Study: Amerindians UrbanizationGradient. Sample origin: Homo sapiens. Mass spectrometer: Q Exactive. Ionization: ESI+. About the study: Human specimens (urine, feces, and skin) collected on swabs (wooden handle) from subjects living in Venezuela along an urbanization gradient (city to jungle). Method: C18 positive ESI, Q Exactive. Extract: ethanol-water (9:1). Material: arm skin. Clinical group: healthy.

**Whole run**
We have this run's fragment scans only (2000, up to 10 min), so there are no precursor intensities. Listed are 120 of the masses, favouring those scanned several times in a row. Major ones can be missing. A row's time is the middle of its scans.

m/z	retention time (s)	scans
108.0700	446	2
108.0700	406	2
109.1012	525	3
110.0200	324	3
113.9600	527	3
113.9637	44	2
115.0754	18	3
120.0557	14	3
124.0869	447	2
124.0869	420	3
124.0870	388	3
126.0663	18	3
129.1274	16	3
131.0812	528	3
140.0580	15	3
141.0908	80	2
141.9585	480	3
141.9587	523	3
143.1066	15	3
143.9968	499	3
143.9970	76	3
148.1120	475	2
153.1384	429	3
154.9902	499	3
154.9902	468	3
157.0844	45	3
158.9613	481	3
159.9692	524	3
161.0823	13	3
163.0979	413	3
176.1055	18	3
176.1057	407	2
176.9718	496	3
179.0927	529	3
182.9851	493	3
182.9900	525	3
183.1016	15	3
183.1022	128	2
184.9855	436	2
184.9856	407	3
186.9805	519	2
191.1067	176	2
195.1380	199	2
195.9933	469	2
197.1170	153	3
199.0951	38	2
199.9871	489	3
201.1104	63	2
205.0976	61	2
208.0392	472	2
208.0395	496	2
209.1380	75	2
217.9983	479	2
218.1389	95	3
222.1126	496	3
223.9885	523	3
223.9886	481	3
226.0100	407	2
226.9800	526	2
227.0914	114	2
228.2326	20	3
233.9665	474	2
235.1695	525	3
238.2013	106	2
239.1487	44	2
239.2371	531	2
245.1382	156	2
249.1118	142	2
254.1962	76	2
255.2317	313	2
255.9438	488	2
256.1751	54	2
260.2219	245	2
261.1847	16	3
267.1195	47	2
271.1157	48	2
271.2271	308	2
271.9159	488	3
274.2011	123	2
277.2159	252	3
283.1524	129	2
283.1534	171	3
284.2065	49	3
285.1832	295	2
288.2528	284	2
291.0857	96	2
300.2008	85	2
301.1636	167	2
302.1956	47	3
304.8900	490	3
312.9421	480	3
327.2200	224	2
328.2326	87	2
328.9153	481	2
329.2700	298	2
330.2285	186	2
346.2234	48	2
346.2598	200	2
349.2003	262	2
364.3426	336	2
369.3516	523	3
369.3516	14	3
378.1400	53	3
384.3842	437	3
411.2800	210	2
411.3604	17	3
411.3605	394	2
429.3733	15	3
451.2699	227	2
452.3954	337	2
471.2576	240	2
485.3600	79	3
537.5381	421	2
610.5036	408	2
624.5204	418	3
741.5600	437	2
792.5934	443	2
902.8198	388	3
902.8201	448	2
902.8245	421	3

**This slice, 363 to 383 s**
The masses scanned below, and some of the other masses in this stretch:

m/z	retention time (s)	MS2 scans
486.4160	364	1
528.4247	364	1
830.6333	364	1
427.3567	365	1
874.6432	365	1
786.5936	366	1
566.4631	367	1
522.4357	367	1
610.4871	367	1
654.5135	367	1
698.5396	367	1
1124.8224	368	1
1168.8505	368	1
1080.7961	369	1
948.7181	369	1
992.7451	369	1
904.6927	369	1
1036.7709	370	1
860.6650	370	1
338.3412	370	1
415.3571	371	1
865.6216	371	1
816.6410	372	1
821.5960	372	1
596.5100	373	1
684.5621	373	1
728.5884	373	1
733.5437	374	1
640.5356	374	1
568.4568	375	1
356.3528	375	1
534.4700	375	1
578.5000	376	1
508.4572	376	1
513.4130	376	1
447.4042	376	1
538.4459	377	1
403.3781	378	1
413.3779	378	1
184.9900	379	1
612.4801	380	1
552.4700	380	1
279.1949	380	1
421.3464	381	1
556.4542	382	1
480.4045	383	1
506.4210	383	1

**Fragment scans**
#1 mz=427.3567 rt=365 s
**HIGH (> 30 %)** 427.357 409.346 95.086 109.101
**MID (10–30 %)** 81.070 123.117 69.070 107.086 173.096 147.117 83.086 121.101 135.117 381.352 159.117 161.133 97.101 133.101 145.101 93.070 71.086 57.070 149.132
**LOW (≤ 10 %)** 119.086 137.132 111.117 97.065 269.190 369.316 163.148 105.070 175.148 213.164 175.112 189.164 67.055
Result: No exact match. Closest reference: 7alpha-Hydroxycholesterol, CC(C)CCCC(C)C1CCC2C3C(O)C=C4CC(O)CCC4(C)C3CCC12C ([M+H-H2O]+ 385.3465), shifted by +42.0106 (+C2H2O). Ion formula C29H47O2+. The link is tentative.
Peak formulas, by exact mass:
  m/z 57.070 C4H9+
  m/z 67.055 C5H7+
  m/z 69.070 C5H9+
  m/z 71.086 C5H11+
  m/z 81.070 C6H9+
  m/z 83.086 C6H11+
  m/z 93.070 C7H9+
  m/z 95.086 C7H11+
  m/z 97.065 C6H9O+
  m/z 97.101 C7H13+
  m/z 105.070 C8H9+
  m/z 107.086 C8H11+
  m/z 109.101 C8H13+
  m/z 111.117 C8H15+
  m/z 119.086 C9H11+
  m/z 123.117 C9H15+
  m/z 133.101 C10H13+
  m/z 135.117 C10H15+
  m/z 137.132 C10H17+
  m/z 145.101 C11H13+
  m/z 147.117 C11H15+
  m/z 149.132 C11H17+
  m/z 159.117 C12H15+
  m/z 161.133 C12H17+
  m/z 163.148 C12H19+
  m/z 173.096 C12H13O+
  m/z 175.112 C12H15O+
  m/z 175.148 C13H19+
  m/z 213.164 C16H21+
  m/z 269.190 C19H25O+
  m/z 409.346 C29H45O+
  m/z 427.357 C29H47O2+ (precursor)

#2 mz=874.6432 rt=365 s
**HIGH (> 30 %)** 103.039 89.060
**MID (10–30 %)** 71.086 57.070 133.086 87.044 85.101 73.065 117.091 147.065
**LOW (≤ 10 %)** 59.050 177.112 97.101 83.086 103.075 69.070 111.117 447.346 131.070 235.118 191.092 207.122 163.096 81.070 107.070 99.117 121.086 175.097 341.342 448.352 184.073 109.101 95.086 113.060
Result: Best ion formula, uncertain: C44H92NO15+. Estimated probability 0.56.
Possible structures for C44H88O15 [M+NH4]+ (probability):
  CCCCCCCCCCCCCCCCCCOCCOCCOCCOCCOCCOCCOCCOCCOCCOCCOCCOCCOCC(=O)O (0.44)
  not listed (0.56)
Peak formulas, by exact mass:
  m/z 57.070 C4H9+
  m/z 59.050 C3H7O+
  m/z 69.070 C5H9+
  m/z 71.086 C5H11+
  m/z 73.065 C4H9O+
  m/z 83.086 C6H11+
  m/z 85.101 C6H13+
  m/z 87.044 C4H7O2+
  m/z 89.060 C4H9O2+
  m/z 97.101 C7H13+
  m/z 103.039 C4H7O3+
  m/z 103.075 C5H11O2+
  m/z 111.117 C8H15+
  m/z 117.091 C6H13O2+
  m/z 131.070 C6H11O3+
  m/z 133.086 C6H13O3+
  m/z 147.065 C6H11O4+
  m/z 177.112 C8H17O4+
  m/z 235.118 C10H19O6+
  m/z 447.346 C28H47O4+

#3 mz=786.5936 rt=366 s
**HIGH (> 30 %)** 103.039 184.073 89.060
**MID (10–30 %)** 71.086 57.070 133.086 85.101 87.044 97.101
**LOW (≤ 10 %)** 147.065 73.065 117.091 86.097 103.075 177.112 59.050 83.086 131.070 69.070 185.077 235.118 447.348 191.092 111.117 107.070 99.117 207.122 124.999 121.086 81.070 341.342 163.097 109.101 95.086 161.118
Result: Low-mass fragments fit 103.039 C4H7O3+, 97.101 C7H13+, 89.060 C4H9O2+, 87.044 C4H7O2+, 86.097 C5H12N+, 85.101 C6H13+, 83.086 C6H11+, 73.065 C4H9O+, 71.086 C5H11+, 59.050 C3H7O+, 57.070 C4H9+. Commonly read as 89.060 (polyethylene glycol unit), though other structures fit. Formula: undetermined. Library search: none.

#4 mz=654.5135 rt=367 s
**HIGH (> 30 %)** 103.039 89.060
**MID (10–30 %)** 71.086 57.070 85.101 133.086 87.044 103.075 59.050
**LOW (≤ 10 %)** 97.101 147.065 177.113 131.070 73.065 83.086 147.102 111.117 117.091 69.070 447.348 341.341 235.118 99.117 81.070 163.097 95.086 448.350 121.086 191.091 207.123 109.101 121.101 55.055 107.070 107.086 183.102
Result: [M+NH4]+ of C34H68O10; a weak lead is CCCCCCCCCCCCCCCCCCOCCOCCOCCOCCOCCOCCOCCOCC(=O)O or something close to it. Estimated probability 0.60.
Peak formulas, by exact mass:
  m/z 57.070 C4H9+
  m/z 59.050 C3H7O+
  m/z 69.070 C5H9+
  m/z 71.086 C5H11+
  m/z 73.065 C4H9O+
  m/z 83.086 C6H11+
  m/z 85.101 C6H13+
  m/z 87.044 C4H7O2+
  m/z 97.101 C7H13+
  m/z 103.039 C4H7O3+
  m/z 103.075 C5H11O2+
  m/z 111.117 C8H15+
  m/z 117.091 C6H13O2+
  m/z 131.070 C6H11O3+
  m/z 147.065 C6H11O4+
  m/z 147.102 C7H15O3+
  m/z 235.118 C10H19O6+
  m/z 341.341 C22H45O2+

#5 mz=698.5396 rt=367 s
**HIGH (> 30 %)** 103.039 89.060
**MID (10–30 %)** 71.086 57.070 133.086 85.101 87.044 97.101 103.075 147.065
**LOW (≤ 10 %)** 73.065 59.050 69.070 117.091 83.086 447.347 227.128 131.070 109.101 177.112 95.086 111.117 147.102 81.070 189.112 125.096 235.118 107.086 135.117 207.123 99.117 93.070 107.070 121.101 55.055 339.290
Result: C36H76NO11+; most likely C36H72O11 as [M+NH4]+. No structure assigned. Estimated probability 0.96. Likely class: Carboxylic acids and derivatives.
Possible structures for C36H72O11 [M+NH4]+ (probability):
  CCCCCCCCCCCCCCCCCCOCCOCCOCCOCCOCCOCCOCCOCCOCC(=O)O (0.49)
  not listed (0.51)
Peak formulas, by exact mass:
  m/z 57.070 C4H9+
  m/z 59.050 C3H7O+
  m/z 69.070 C5H9+
  m/z 71.086 C5H11+
  m/z 73.065 C4H9O+
  m/z 81.070 C6H9+
  m/z 83.086 C6H11+
  m/z 85.101 C6H13+
  m/z 87.044 C4H7O2+
  m/z 89.060 C4H9O2+
  m/z 95.086 C7H11+
  m/z 97.101 C7H13+
  m/z 103.039 C4H7O3+
  m/z 103.075 C5H11O2+
  m/z 109.101 C8H13+
  m/z 111.117 C8H15+
  m/z 117.091 C6H13O2+
  m/z 125.096 C8H13O+
  m/z 131.070 C6H11O3+
  m/z 133.086 C6H13O3+
  m/z 147.065 C6H11O4+
  m/z 147.102 C7H15O3+
  m/z 177.112 C8H17O4+
  m/z 189.112 C9H17O4+
  m/z 227.128 C12H19O4+
  m/z 235.118 C10H19O6+

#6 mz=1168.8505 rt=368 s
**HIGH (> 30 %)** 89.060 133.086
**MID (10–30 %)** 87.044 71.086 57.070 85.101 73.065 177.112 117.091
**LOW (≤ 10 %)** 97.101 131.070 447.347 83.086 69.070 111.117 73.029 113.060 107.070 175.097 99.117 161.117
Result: [M+NH4]+ of C58H118O21; a weak lead is CCCCCCCCCCCCCCCCCCOCCOCCOCCOCCOCCOCCOCCOCCOCCOCCOCCOCCOCCOCCOCCOCCOCCOCCOCCOCCO or something close to it. Estimated probability 0.51.
Peak formulas, by exact mass:
  m/z 57.070 C4H9+
  m/z 71.086 C5H11+
  m/z 73.065 C4H9O+
  m/z 83.086 C6H11+
  m/z 85.101 C6H13+
  m/z 87.044 C4H7O2+
  m/z 89.060 C4H9O2+
  m/z 97.101 C7H13+
  m/z 117.091 C6H13O2+
  m/z 131.070 C6H11O3+
  m/z 133.086 C6H13O3+
  m/z 177.112 C8H17O4+
  m/z 447.347 C28H47O4+

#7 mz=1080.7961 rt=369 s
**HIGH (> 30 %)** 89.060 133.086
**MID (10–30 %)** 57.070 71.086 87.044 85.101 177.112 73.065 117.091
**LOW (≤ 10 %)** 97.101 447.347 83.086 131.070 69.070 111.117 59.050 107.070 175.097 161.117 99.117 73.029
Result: C54H114NO19+; most likely C54H110O19 as [M+NH4]+. No structure assigned. Estimated probability 0.94. Likely class: Organooxygen compounds.
Possible structures for C54H110O19 [M+NH4]+ (probability):
  CCCCCCCCCCCCCCCCCCOCCOCCOCCOCCOCCOCCOCCOCCOCCOCCOCCOCCOCCOCCOCCOCCOCCOCCO (0.44)
  not listed (0.56)
Peak formulas, by exact mass:
  m/z 57.070 C4H9+
  m/z 71.086 C5H11+
  m/z 73.065 C4H9O+
  m/z 83.086 C6H11+
  m/z 85.101 C6H13+
  m/z 87.044 C4H7O2+
  m/z 89.060 C4H9O2+
  m/z 97.101 C7H13+
  m/z 117.091 C6H13O2+
  m/z 131.070 C6H11O3+
  m/z 133.086 C6H13O3+
  m/z 177.112 C8H17O4+
  m/z 447.347 C28H47O4+

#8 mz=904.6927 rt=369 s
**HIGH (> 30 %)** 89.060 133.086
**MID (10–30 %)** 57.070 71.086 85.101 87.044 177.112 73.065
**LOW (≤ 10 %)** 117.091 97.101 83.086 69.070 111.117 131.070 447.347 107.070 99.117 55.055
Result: C46H98NO15+; most likely C46H94O15 as [M+NH4]+. No structure assigned. Estimated probability 0.94. Likely class: Organooxygen compounds.
Possible structures for C46H94O15 [M+NH4]+ (probability):
  CCCCCCCCCCCCCCCCCCOCCOCCOCCOCCOCCOCCOCCOCCOCCOCCOCCOCCOCCOCCO (0.49)
  not listed (0.51)
Peak formulas, by exact mass:
  m/z 57.070 C4H9+
  m/z 69.070 C5H9+
  m/z 71.086 C5H11+
  m/z 73.065 C4H9O+
  m/z 83.086 C6H11+
  m/z 85.101 C6H13+
  m/z 87.044 C4H7O2+
  m/z 89.060 C4H9O2+
  m/z 97.101 C7H13+
  m/z 111.117 C8H15+
  m/z 117.091 C6H13O2+
  m/z 133.086 C6H13O3+
  m/z 177.112 C8H17O4+

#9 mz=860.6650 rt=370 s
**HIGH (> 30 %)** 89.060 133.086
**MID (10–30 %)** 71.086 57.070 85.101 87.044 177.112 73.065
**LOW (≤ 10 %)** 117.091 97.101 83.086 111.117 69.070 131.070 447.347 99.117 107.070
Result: [M+NH4]+ of C44H90O14; a weak lead is CCCCCCCCCCCCCCCCCCOCCOCCOCCOCCOCCOCCOCCOCCOCCOCCOCCOCCOCCO or something close to it. Estimated probability 0.58. Likely class: Organooxygen compounds.
Peak formulas, by exact mass:
  m/z 57.070 C4H9+
  m/z 71.086 C5H11+
  m/z 73.065 C4H9O+
  m/z 83.086 C6H11+
  m/z 85.101 C6H13+
  m/z 87.044 C4H7O2+
  m/z 89.060 C4H9O2+
  m/z 97.101 C7H13+
  m/z 111.117 C8H15+
  m/z 117.091 C6H13O2+
  m/z 133.086 C6H13O3+
  m/z 177.112 C8H17O4+

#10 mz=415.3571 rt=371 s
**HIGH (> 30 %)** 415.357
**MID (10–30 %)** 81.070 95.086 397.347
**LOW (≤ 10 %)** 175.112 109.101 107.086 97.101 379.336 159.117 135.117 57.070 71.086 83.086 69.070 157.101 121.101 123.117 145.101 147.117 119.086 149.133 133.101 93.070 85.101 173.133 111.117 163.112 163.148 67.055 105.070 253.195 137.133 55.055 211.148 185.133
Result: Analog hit: cholestan-6-oxo-3,5-diol (LMST01010126) | CC(C)CCCC(C)C1CCC2C3CC(=O)C4(O)CC(O)CCC4(C)C3CCC12C | [M+H-H2O]+ | delta +14.0157 | +CH2. Ion formula C28H47O2+. Probably one more CH2 (methylated form or homolog); the site is not known. The link is tentative.
Peak formulas, by exact mass:
  m/z 55.055 C4H7+
  m/z 57.070 C4H9+
  m/z 67.055 C5H7+
  m/z 69.070 C5H9+
  m/z 71.086 C5H11+
  m/z 81.070 C6H9+
  m/z 83.086 C6H11+
  m/z 85.101 C6H13+
  m/z 93.070 C7H9+
  m/z 95.086 C7H11+
  m/z 97.101 C7H13+
  m/z 105.070 C8H9+
  m/z 107.086 C8H11+
  m/z 109.101 C8H13+
  m/z 111.117 C8H15+
  m/z 119.086 C9H11+
  m/z 123.117 C9H15+
  m/z 133.101 C10H13+
  m/z 135.117 C10H15+
  m/z 137.133 C10H17+
  m/z 145.101 C11H13+
  m/z 147.117 C11H15+
  m/z 149.133 C11H17+
  m/z 157.101 C12H13+
  m/z 159.117 C12H15+
  m/z 163.112 C11H15O+
  m/z 163.148 C12H19+
  m/z 173.133 C13H17+
  m/z 175.112 C12H15O+
  m/z 185.133 C14H17+
  m/z 211.148 C16H19+
  m/z 379.336 C28H43+
  m/z 397.347 C28H45O+
  m/z 415.357 C28H47O2+ (precursor)

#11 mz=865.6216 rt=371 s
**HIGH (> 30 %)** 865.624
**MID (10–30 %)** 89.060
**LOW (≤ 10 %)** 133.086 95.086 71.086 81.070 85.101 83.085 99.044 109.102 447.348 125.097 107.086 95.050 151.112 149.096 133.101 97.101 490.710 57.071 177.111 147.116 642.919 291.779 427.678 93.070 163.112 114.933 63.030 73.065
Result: Comes out with scan 9, and the two masses fit one molecule, C44H90O14, as [M+NH4]+ there and [M+Na]+ here. The ion is then C44H90NaO14+.
Peak formulas, by exact mass:
  m/z 57.071 C4H9+
  m/z 71.086 C5H11+
  m/z 73.065 C4H9O+
  m/z 81.070 C6H9+
  m/z 83.085 C6H11+
  m/z 85.101 C6H13+
  m/z 89.060 C4H9O2+
  m/z 93.070 C7H9+
  m/z 95.050 C6H7O+
  m/z 95.086 C7H11+
  m/z 97.101 C7H13+
  m/z 99.044 C5H7O2+
  m/z 107.086 C8H11+
  m/z 109.102 C8H13+
  m/z 125.097 C8H13O+
  m/z 133.086 C6H13O3+
  m/z 133.101 C10H13+
  m/z 147.116 C11H15+
  m/z 149.096 C10H13O+
  m/z 151.112 C10H15O+
  m/z 163.112 C11H15O+
  m/z 177.111 C8H17O4+
  m/z 447.348 C28H47O4+
  m/z 865.624 C44H90NaO14+ (precursor)

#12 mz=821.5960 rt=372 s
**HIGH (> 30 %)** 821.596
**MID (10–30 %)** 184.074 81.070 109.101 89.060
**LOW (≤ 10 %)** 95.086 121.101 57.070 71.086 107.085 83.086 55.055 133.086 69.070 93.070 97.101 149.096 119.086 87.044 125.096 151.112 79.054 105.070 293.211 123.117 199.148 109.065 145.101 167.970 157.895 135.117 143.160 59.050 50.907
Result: Low-mass fragments fit 145.101 C11H13+, 135.117 C10H15+, 123.117 C9H15+, 119.086 C9H11+, 109.101 C8H13+, 107.085 C8H11+, 105.070 C8H9+, 97.101 C7H13+, 95.086 C7H11+, 93.070 C7H9+, 89.060 C4H9O2+, 87.044 C4H7O2+, 83.086 C6H11+, 81.070 C6H9+, 79.054 C6H7+, 71.086 C5H11+, 69.070 C5H9+, 59.050 C3H7O+, 57.070 C4H9+, 55.055 C4H7+. Commonly read as 89.060 (polyethylene glycol unit), though other structures fit. Formula: undetermined. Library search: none.

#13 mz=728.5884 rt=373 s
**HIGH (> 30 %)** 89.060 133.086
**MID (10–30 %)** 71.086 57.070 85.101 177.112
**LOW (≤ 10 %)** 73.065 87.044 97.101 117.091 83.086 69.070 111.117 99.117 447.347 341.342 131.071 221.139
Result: [M+NH4]+ of C38H78O11; a weak lead is CCCCCCCCCCCCCCCCCCOCCOCCOCCOCCOCCOCCOCCOCCOCCOCCO or something close to it. Estimated probability 0.70. Likely class: Organooxygen compounds.
Peak formulas, by exact mass:
  m/z 57.070 C4H9+
  m/z 69.070 C5H9+
  m/z 71.086 C5H11+
  m/z 73.065 C4H9O+
  m/z 83.086 C6H11+
  m/z 85.101 C6H13+
  m/z 87.044 C4H7O2+
  m/z 97.101 C7H13+
  m/z 111.117 C8H15+
  m/z 117.091 C6H13O2+

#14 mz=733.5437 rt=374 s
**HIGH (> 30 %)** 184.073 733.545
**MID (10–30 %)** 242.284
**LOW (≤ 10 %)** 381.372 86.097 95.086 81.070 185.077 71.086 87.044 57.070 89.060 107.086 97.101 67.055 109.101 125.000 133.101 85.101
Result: Elutes with scan 13, and the two masses fit one molecule, C38H78O11, as [M+NH4]+ there and [M+Na]+ here. Without that clue: Low-mass fragments fit 95.086 C7H11+, 86.097 C5H12N+, 81.070 C6H9+, 71.086 C5H11+. Formula: undetermined. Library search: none.

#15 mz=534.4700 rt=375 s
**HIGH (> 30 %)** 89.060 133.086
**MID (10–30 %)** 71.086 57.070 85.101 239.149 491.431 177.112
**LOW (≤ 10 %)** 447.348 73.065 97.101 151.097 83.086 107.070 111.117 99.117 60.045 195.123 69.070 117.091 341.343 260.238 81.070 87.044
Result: Best ion formula, uncertain: C30H64NO6+. Another ion of the same compound would help confirm this. Estimated probability 0.71.
Peak formulas, by exact mass:
  m/z 57.070 C4H9+
  m/z 71.086 C5H11+
  m/z 73.065 C4H9O+
  m/z 85.101 C6H13+
  m/z 97.101 C7H13+
  m/z 151.097 C6H15O4+
  m/z 239.149 C10H23O6+
  m/z 491.431 C28H59O6+

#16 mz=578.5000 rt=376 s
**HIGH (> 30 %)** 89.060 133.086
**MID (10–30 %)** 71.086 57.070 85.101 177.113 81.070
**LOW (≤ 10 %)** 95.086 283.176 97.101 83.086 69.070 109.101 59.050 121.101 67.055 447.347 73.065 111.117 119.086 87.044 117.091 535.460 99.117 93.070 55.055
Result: Best ion formula, uncertain: C32H68NO7+. Another ion of the same compound would help confirm this. Estimated probability 0.89.
Peak formulas, by exact mass:
  m/z 57.070 C4H9+
  m/z 59.050 C3H7O+
  m/z 67.055 C5H7+
  m/z 69.070 C5H9+
  m/z 71.086 C5H11+
  m/z 73.065 C4H9O+
  m/z 81.070 C6H9+
  m/z 83.086 C6H11+
  m/z 85.101 C6H13+
  m/z 95.086 C7H11+
  m/z 97.101 C7H13+
  m/z 109.101 C8H13+
  m/z 283.176 C12H27O7+

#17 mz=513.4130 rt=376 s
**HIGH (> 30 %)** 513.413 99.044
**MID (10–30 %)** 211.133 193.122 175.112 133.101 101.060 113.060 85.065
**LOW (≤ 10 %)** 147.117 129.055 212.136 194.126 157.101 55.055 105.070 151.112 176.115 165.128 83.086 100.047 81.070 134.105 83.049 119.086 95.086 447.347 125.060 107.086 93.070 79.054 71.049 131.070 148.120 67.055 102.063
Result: C28H58NaO6+; most likely C28H58O6 as [M+Na]+. No structure assigned. Another ion of the same compound would help confirm this. Estimated probability 0.74.
Peak formulas, by exact mass:
  m/z 55.055 C4H7+
  m/z 79.054 C6H7+
  m/z 81.070 C6H9+
  m/z 83.049 C5H7O+
  m/z 83.086 C6H11+
  m/z 85.065 C5H9O+
  m/z 93.070 C7H9+
  m/z 95.086 C7H11+
  m/z 99.044 C5H7O2+
  m/z 101.060 C5H9O2+
  m/z 105.070 C8H9+
  m/z 107.086 C8H11+
  m/z 113.060 C6H9O2+
  m/z 119.086 C9H11+
  m/z 125.060 C7H9O2+
  m/z 129.055 C6H9O3+
  m/z 133.101 C10H13+
  m/z 147.117 C11H15+
  m/z 151.112 C10H15O+
  m/z 157.101 C12H13+
  m/z 165.128 C11H17O+
  m/z 175.112 C12H15O+
  m/z 193.122 C12H17O2+
  m/z 211.133 C12H19O3+
  m/z 513.413 C28H58NaO6+ (precursor)

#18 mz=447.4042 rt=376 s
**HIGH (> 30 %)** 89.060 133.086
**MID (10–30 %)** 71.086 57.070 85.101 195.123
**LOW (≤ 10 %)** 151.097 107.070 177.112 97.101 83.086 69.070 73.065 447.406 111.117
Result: [M+H]+ of C26H54O5; a weak lead is 2-[2-[2-(2-octadecoxyethoxy)ethoxy]ethoxy]ethanol, CCCCCCCCCCCCCCCCCCOCCOCCOCCOCCO or something close to it. Estimated probability 0.53.
Peak formulas, by exact mass:
  m/z 57.070 C4H9+
  m/z 71.086 C5H11+
  m/z 85.101 C6H13+
  m/z 107.070 C4H11O3+
  m/z 151.097 C6H15O4+
  m/z 195.123 C8H19O5+
  m/z 447.406 C26H55O5+ (precursor)

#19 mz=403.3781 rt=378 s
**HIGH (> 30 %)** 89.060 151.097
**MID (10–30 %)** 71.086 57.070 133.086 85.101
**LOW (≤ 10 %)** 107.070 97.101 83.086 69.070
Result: [M+H]+ of C24H50O4; probably 2-[2-(2-octadecoxyethoxy)ethoxy]ethanol, CCCCCCCCCCCCCCCCCCOCCOCCOCCO or a near isomer. Estimated probability 0.72. Likely class: Organooxygen compounds.
Peak formulas, by exact mass:
  m/z 57.070 C4H9+
  m/z 71.086 C5H11+
  m/z 85.101 C6H13+
  m/z 107.070 C4H11O3+
  m/z 151.097 C6H15O4+

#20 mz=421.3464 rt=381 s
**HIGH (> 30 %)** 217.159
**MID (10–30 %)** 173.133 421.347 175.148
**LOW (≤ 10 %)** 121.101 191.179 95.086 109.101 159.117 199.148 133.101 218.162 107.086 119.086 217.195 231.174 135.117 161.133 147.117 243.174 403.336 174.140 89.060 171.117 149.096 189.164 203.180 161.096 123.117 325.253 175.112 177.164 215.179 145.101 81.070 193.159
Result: Composition C30H45O+; not identified further. Estimated probability 0.98.
Peak formulas, by exact mass:
  m/z 95.086 C7H11+
  m/z 107.086 C8H11+
  m/z 109.101 C8H13+
  m/z 119.086 C9H11+
  m/z 133.101 C10H13+
  m/z 159.117 C12H15+
  m/z 173.133 C13H17+
  m/z 175.148 C13H19+
  m/z 191.179 C14H23+
  m/z 199.148 C15H19+
  m/z 217.159 C15H21O+
  m/z 421.347 C30H45O+ (precursor)

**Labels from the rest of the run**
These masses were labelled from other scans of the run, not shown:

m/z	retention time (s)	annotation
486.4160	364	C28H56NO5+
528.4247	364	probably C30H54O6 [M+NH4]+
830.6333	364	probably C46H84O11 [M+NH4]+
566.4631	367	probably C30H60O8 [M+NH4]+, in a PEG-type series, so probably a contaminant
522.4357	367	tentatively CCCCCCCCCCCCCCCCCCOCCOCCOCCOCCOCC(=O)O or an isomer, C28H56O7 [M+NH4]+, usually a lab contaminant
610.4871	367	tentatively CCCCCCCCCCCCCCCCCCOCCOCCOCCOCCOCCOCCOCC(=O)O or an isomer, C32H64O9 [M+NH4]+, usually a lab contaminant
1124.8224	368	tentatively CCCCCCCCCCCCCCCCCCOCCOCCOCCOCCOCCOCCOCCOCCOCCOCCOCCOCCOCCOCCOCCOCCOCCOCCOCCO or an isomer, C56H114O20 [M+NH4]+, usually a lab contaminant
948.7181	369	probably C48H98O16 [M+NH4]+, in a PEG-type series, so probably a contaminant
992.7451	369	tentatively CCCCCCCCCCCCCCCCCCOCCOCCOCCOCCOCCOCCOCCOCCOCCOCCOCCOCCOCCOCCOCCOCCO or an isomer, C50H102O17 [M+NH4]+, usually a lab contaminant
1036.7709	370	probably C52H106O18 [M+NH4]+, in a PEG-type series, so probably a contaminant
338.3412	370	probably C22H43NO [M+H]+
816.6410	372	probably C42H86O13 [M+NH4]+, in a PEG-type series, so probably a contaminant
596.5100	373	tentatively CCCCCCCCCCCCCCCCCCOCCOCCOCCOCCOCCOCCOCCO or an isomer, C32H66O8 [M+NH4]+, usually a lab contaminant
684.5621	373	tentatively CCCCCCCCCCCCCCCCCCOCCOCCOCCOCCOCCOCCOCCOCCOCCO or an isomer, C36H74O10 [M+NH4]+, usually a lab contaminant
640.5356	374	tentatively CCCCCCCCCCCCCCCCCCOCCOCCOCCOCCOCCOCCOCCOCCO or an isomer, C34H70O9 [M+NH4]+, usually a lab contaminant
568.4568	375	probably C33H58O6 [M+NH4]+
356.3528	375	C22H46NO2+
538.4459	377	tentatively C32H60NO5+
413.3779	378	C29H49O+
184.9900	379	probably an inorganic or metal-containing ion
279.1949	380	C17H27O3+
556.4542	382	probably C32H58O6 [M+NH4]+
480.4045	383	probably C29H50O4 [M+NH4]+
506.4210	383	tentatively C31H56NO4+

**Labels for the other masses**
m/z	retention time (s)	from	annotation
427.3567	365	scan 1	C29H47O2+
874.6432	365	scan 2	tentatively C44H92NO15+
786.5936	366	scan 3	unknown
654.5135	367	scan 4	tentatively CCCCCCCCCCCCCCCCCCOCCOCCOCCOCCOCCOCCOCCOCC(=O)O or an isomer, C34H68O10 [M+NH4]+, usually a lab contaminant
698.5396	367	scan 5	probably C36H72O11 [M+NH4]+, in a PEG-type series, so probably a contaminant
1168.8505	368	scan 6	tentatively CCCCCCCCCCCCCCCCCCOCCOCCOCCOCCOCCOCCOCCOCCOCCOCCOCCOCCOCCOCCOCCOCCOCCOCCOCCOCCO or an isomer, C58H118O21 [M+NH4]+, usually a lab contaminant
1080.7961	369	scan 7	probably C54H110O19 [M+NH4]+, in a PEG-type series, so probably a contaminant
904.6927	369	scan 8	probably C46H94O15 [M+NH4]+, in a PEG-type series, so probably a contaminant
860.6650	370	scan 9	tentatively CCCCCCCCCCCCCCCCCCOCCOCCOCCOCCOCCOCCOCCOCCOCCOCCOCCOCCOCCO or an isomer, C44H90O14 [M+NH4]+, usually a lab contaminant
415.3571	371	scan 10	C28H47O2+
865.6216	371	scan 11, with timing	probably [M+Na]+ of the molecule that gives 860.6650 (C44H90O14), usually a lab contaminant
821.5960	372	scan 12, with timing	probably [M+Na]+ of the molecule that gives 816.6410 (C42H86O13), in a PEG-type series, so probably a contaminant
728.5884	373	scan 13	tentatively CCCCCCCCCCCCCCCCCCOCCOCCOCCOCCOCCOCCOCCOCCOCCOCCO or an isomer, C38H78O11 [M+NH4]+, usually a lab contaminant
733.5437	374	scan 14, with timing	probably [M+Na]+ of the molecule that gives 728.5884 (C38H78O11), usually a lab contaminant
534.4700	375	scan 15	tentatively C30H64NO6+
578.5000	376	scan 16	tentatively C32H68NO7+
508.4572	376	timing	probably [M+NH4]+ of the molecule that gives 513.4130 (C28H58O6)
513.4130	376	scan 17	probably C28H58O6 [M+Na]+
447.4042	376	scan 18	tentatively 2-[2-[2-(2-octadecoxyethoxy)ethoxy]ethoxy]ethanol or an isomer, C26H54O5 [M+H]+, usually a lab contaminant
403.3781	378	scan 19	likely 2-[2-(2-octadecoxyethoxy)ethoxy]ethanol or an isomer, C24H50O4 [M+H]+, usually a lab contaminant
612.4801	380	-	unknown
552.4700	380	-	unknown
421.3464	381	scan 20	C30H45O+

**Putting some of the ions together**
- At 370 s, 2 masses probably come from one molecule, tentatively CCCCCCCCCCCCCCCCCCOCCOCCOCCOCCOCCOCCOCCOCCOCCOCCOCCOCCOCCO or an isomer (C44H90O14), usually a lab contaminant: 860.6650 [M+NH4]+ and 865.6216 [M+Na]+.
- At 372 s, 2 masses probably come from one molecule, C42H86O13, in a PEG-type series, so probably a contaminant: 816.6410 [M+NH4]+ and 821.5960 [M+Na]+.
- At 373 s, 2 masses probably come from one molecule, tentatively CCCCCCCCCCCCCCCCCCOCCOCCOCCOCCOCCOCCOCCOCCOCCOCCO or an isomer (C38H78O11), usually a lab contaminant: 728.5884 [M+NH4]+ and 733.5437 [M+Na]+.
- At 376 s, 2 masses probably come from one molecule, C28H58O6: 513.4130 [M+Na]+ and 508.4572 [M+NH4]+.